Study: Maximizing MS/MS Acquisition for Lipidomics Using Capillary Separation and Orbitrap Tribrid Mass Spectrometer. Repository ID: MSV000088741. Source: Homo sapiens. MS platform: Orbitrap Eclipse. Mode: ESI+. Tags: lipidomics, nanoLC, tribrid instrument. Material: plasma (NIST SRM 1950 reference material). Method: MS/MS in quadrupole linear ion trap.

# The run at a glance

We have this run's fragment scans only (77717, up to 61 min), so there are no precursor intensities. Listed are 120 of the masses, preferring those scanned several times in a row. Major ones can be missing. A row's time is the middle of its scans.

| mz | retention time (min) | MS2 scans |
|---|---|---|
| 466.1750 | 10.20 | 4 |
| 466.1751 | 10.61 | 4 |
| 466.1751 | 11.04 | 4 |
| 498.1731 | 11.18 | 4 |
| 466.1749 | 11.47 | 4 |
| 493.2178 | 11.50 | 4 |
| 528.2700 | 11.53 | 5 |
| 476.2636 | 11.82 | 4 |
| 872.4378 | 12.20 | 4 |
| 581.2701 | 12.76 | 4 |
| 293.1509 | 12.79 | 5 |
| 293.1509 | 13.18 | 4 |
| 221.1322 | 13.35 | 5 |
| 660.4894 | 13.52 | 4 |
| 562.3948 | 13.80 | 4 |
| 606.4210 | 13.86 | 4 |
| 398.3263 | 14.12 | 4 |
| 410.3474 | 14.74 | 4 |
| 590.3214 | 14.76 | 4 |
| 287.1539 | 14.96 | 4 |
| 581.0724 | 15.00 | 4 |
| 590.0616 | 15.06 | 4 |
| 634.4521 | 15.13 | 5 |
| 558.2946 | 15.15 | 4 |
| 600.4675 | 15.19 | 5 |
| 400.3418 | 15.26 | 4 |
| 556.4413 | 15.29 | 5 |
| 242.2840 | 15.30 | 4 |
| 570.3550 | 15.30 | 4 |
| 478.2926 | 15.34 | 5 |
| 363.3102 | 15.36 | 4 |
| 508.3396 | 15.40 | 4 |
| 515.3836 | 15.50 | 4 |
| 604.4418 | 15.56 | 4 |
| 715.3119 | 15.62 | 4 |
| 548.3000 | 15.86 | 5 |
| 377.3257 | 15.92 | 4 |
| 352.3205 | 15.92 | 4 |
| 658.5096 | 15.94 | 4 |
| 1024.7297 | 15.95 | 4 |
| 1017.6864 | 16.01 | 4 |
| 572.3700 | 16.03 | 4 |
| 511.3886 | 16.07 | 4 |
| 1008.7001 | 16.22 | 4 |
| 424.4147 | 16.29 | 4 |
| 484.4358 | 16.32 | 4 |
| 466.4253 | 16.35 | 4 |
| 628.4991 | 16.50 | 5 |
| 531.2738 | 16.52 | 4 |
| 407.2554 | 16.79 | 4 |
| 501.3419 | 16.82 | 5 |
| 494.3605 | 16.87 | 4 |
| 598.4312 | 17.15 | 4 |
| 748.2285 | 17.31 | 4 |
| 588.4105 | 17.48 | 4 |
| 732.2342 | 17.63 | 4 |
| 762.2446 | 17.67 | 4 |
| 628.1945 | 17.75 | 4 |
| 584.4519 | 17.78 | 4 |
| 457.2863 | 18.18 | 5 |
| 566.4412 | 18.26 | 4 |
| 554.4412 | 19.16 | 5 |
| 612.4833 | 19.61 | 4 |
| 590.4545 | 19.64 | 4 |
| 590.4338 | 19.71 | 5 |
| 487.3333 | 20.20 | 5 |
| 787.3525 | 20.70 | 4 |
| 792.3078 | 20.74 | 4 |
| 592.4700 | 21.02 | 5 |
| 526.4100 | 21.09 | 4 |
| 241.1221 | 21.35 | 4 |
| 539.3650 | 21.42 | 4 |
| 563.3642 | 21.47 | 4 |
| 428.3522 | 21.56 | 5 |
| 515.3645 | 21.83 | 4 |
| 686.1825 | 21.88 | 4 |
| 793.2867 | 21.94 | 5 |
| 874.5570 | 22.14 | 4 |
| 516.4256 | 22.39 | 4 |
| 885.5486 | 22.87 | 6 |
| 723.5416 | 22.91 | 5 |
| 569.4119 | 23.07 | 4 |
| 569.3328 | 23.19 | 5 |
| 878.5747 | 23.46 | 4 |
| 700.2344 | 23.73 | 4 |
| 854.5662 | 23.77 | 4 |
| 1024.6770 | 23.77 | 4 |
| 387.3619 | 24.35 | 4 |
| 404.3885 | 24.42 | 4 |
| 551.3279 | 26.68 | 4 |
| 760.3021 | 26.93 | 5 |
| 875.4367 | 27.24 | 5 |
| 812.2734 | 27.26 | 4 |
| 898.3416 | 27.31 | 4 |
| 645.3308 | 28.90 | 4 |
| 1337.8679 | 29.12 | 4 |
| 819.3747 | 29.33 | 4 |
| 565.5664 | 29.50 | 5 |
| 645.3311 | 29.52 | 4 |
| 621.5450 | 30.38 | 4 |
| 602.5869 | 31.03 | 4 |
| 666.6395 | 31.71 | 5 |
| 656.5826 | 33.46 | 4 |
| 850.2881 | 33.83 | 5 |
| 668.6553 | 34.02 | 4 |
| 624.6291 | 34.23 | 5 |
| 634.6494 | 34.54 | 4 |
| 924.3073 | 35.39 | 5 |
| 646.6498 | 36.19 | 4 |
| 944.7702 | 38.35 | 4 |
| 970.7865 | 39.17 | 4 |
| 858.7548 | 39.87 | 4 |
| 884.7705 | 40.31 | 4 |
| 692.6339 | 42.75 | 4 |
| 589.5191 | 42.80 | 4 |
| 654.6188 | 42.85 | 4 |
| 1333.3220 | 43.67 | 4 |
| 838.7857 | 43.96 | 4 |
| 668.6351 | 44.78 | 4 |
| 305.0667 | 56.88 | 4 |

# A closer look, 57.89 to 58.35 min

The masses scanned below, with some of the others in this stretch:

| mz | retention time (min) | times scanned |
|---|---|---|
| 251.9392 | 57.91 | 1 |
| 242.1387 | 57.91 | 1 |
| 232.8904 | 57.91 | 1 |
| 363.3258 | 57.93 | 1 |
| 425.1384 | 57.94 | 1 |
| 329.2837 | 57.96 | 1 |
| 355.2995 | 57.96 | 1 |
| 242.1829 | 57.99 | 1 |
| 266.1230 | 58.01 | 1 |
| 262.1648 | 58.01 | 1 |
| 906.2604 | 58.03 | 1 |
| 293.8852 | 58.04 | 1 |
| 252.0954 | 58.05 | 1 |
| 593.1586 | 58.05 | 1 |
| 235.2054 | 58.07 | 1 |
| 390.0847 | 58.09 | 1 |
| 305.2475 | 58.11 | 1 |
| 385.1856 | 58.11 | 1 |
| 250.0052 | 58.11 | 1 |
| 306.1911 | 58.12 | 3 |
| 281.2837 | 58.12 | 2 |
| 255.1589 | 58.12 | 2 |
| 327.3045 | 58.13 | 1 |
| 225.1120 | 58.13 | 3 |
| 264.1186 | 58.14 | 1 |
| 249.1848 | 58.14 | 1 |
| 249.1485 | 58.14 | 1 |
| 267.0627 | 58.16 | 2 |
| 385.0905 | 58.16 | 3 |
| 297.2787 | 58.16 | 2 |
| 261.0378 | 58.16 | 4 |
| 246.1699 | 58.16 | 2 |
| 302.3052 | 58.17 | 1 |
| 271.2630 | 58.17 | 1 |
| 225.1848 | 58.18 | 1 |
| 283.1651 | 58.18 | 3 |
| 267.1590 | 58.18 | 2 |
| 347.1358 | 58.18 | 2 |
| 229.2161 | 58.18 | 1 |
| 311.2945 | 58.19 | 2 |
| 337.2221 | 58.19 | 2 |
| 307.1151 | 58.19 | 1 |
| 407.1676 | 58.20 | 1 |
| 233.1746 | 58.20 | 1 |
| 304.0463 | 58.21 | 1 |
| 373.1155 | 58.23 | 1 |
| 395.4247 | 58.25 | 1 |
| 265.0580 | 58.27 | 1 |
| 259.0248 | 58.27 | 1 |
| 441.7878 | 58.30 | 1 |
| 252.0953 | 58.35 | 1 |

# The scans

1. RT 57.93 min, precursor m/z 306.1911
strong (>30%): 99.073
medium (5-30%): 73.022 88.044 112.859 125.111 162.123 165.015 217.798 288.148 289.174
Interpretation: Best ion formula, uncertain: C14H28NO6+. This scan alone may not settle the call. Some main peaks are unassigned, so the spectrum may be mixed.

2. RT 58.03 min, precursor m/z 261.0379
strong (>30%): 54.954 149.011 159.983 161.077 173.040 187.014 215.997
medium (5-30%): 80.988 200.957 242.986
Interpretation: No confident formula. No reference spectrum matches.

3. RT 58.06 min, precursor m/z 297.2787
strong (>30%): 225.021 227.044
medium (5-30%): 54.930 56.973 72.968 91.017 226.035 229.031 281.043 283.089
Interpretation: Best ion formula, uncertain: C19H37O2+. Some main peaks are unassigned, so the spectrum may be mixed.

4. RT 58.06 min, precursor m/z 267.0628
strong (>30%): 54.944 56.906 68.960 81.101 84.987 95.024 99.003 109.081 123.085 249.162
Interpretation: No confident formula. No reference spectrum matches.

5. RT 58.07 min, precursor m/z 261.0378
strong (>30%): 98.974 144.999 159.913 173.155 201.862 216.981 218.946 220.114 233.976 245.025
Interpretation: No confident formula. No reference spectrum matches.

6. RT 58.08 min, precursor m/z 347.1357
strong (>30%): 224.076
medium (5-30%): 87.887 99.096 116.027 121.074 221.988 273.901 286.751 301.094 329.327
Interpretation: Mass differences fit C2H6O to 301.094. No confident formula. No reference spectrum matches.

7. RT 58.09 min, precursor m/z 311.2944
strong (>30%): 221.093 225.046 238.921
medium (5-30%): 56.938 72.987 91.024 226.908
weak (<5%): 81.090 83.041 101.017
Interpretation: Best ion formula, uncertain: C20H39O2+. Some main peaks are unassigned, so the spectrum may be mixed.

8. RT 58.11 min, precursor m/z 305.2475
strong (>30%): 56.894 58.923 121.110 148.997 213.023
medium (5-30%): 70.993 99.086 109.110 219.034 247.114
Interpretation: Best ion formula, uncertain: C20H33O2+. Some main peaks are unassigned, so the spectrum may be mixed.

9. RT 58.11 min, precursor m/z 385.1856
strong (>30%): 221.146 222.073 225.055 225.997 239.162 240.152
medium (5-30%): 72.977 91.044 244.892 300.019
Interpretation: Best ion formula, uncertain: C19H29O8+. Another ion of the same compound would help confirm this. Some main peaks are unassigned, so the spectrum may be mixed.

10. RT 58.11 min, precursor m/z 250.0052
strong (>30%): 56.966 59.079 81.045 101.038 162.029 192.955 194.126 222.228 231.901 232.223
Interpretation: No confident formula. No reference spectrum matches.

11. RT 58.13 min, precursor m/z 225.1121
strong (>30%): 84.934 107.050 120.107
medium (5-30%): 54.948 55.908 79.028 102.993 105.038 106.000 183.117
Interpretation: Composition C12H17O4+; not identified further. This scan alone may not settle the call. Some main peaks are unassigned, so the spectrum may be mixed.

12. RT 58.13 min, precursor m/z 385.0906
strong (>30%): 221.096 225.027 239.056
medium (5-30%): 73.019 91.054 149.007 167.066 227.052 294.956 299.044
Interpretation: Reads as siloxane background ion. This scan alone may not settle the call. Confidence 0.93.

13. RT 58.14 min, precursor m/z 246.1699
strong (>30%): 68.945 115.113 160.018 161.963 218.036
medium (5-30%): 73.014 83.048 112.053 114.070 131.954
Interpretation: Best ion formula, uncertain: C12H24NO4+. Some main peaks are unassigned, so the spectrum may be mixed.

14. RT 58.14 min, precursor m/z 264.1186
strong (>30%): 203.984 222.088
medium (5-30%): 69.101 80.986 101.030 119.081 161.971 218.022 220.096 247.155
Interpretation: No confident formula. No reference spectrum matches.

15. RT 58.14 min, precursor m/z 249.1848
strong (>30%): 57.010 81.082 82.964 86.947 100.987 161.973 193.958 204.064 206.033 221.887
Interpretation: Best ion formula, uncertain: C16H25O2+. Some main peaks are unassigned, so the spectrum may be mixed.

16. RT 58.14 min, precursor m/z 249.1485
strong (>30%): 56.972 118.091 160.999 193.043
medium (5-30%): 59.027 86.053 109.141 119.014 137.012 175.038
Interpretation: Best ion formula, uncertain: C15H21O3+. Some main peaks are unassigned, so the spectrum may be mixed.

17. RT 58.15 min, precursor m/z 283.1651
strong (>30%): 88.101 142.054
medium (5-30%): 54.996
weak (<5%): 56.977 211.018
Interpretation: Best ion formula, uncertain: C14H23N2O4+. This scan alone may not settle the call. Some main peaks are unassigned, so the spectrum may be mixed.

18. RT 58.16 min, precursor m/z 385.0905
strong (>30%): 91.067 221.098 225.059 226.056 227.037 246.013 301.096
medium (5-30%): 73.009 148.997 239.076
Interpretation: Reads as siloxane background ion. This scan alone may not settle the call. Confidence 0.93.

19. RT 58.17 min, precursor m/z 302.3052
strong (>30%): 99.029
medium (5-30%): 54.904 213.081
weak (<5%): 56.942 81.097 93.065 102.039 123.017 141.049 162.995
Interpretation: Best ion formula, uncertain: C18H40NO2+. Some main peaks are unassigned, so the spectrum may be mixed.

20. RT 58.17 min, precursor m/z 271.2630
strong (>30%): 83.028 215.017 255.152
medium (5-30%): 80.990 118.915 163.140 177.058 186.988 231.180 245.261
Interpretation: Best ion formula, uncertain: C17H35O2+. Some main peaks are unassigned, so the spectrum may be mixed.

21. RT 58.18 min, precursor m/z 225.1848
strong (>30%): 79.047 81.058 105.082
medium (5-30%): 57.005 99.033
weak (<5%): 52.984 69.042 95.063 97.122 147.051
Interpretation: Composition C14H25O2+; not identified further. This scan alone may not settle the call.

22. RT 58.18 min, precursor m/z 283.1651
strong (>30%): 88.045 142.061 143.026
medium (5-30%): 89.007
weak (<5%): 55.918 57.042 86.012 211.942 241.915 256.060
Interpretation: Best ion formula, uncertain: C14H23N2O4+. This scan alone may not settle the call. Some main peaks are unassigned, so the spectrum may be mixed.

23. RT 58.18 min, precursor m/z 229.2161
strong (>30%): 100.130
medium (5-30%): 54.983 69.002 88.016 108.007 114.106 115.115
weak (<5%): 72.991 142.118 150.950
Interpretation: Best ion formula, uncertain: C14H29O2+. Some main peaks are unassigned, so the spectrum may be mixed.

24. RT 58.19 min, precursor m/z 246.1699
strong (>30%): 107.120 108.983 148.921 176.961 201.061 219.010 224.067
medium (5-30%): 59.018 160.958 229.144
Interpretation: Best ion formula, uncertain: C12H24NO4+. Some main peaks are unassigned, so the spectrum may be mixed.

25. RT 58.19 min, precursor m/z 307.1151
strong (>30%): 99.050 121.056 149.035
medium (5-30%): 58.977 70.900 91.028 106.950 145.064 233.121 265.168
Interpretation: Best ion formula, uncertain: C14H20NaO6+. Another ion of the same compound would help confirm this. Some main peaks are unassigned, so the spectrum may be mixed.

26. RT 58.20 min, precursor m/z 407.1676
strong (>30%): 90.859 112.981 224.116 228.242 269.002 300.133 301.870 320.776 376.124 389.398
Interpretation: Mass differences fit CH5N to 376.124. No confident formula. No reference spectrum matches.

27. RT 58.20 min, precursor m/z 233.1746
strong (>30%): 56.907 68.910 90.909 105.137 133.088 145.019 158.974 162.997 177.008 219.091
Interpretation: No confident formula. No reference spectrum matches.

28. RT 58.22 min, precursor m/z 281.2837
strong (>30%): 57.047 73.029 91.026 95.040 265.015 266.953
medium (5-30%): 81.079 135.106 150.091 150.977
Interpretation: No confident formula. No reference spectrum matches.

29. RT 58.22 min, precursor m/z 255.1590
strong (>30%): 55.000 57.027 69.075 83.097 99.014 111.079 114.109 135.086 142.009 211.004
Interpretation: No confident formula. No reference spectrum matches.

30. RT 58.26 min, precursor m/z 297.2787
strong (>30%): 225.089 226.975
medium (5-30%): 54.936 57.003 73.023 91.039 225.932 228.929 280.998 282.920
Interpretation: Best ion formula, uncertain: C19H37O2+. Some main peaks are unassigned, so the spectrum may be mixed.

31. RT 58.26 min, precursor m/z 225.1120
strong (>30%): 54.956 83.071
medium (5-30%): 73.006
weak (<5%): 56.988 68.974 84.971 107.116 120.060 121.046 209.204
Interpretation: Composition C12H17O4+; not identified further. This scan alone may not settle the call. Some main peaks are unassigned, so the spectrum may be mixed.

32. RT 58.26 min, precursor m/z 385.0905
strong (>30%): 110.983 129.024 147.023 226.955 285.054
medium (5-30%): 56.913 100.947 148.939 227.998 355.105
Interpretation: Reads as siloxane background ion. This scan alone may not settle the call. Confidence 0.93.

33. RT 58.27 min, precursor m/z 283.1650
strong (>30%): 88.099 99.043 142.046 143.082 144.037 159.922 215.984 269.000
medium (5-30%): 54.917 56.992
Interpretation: Best ion formula, uncertain: C14H23N2O4+. This scan alone may not settle the call. Some main peaks are unassigned, so the spectrum may be mixed.

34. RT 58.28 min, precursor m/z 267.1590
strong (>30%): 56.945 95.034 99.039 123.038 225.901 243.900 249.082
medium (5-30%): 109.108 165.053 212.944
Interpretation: No confident formula. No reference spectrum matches.

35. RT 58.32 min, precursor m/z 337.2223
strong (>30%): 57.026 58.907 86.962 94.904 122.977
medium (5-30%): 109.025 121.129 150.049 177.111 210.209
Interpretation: No confident formula. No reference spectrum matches.

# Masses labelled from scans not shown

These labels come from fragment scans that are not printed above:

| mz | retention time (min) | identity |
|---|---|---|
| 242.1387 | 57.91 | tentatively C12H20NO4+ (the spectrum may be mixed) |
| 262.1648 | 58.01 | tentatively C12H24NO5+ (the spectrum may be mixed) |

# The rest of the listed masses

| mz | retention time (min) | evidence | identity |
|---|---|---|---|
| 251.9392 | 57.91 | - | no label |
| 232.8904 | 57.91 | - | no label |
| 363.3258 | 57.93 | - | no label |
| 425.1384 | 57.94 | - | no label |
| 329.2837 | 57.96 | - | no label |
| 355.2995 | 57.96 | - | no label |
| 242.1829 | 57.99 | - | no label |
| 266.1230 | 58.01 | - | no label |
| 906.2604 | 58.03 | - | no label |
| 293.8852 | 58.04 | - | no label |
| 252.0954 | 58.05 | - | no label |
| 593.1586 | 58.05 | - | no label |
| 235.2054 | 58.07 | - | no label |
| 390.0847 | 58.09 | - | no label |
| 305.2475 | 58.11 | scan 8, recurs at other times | tentatively C20H33O2+ (the spectrum may be mixed) (perhaps background, or a peak's tail) |
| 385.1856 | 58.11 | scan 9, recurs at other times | tentatively C19H29O8+ (the spectrum may be mixed) (perhaps background, or a peak's tail) |
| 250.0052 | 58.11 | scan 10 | no label |
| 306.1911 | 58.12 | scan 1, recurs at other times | tentatively C14H28NO6+ (the spectrum may be mixed) (perhaps background, or a peak's tail) |
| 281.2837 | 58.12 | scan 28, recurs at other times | no label (perhaps background, or a peak's tail) |
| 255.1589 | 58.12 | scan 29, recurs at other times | no label (perhaps background, or a peak's tail) |
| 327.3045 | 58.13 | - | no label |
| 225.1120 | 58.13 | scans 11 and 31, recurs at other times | probably C12H17O4+ (the spectrum may be mixed) (perhaps background, or a peak's tail) |
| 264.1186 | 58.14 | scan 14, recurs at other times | no label (perhaps background, or a peak's tail) |
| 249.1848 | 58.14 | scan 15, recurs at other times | tentatively C16H25O2+ (the spectrum may be mixed) (perhaps background, or a peak's tail) |
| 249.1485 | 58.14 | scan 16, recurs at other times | tentatively C15H21O3+ (the spectrum may be mixed) (perhaps background, or a peak's tail) |
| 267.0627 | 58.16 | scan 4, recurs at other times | no label (perhaps background, or a peak's tail) |
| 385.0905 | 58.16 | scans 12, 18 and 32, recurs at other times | probably a siloxane background ion (perhaps background, or a peak's tail) |
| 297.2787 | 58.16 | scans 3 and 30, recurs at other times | tentatively C19H37O2+ (the spectrum may be mixed) (perhaps background, or a peak's tail) |
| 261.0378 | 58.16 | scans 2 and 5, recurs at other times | no label (perhaps background, or a peak's tail) |
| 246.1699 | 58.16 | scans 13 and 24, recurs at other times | tentatively C12H24NO4+ (the spectrum may be mixed) (perhaps background, or a peak's tail) |
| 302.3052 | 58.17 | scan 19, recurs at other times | tentatively C18H40NO2+ (the spectrum may be mixed) (perhaps background, or a peak's tail) |
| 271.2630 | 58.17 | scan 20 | tentatively C17H35O2+ (the spectrum may be mixed) |
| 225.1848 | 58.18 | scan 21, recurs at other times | probably C14H25O2+ (perhaps background, or a peak's tail) |
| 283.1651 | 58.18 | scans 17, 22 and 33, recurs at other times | tentatively C14H23N2O4+ (the spectrum may be mixed) (perhaps background, or a peak's tail) |
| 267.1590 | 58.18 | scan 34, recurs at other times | no label (perhaps background, or a peak's tail) |
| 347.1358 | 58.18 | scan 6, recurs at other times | no label (perhaps background, or a peak's tail) |
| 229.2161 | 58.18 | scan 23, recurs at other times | tentatively C14H29O2+ (the spectrum may be mixed) (perhaps background, or a peak's tail) |
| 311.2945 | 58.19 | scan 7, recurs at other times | tentatively C20H39O2+ (the spectrum may be mixed) (perhaps background, or a peak's tail) |
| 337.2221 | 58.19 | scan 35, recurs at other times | no label (perhaps background, or a peak's tail) |
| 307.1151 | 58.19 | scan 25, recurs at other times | tentatively C14H20NaO6+ (the spectrum may be mixed) (perhaps background, or a peak's tail) |
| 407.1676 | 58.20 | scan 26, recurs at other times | no label (perhaps background, or a peak's tail) |
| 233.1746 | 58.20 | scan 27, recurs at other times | no label (perhaps background, or a peak's tail) |
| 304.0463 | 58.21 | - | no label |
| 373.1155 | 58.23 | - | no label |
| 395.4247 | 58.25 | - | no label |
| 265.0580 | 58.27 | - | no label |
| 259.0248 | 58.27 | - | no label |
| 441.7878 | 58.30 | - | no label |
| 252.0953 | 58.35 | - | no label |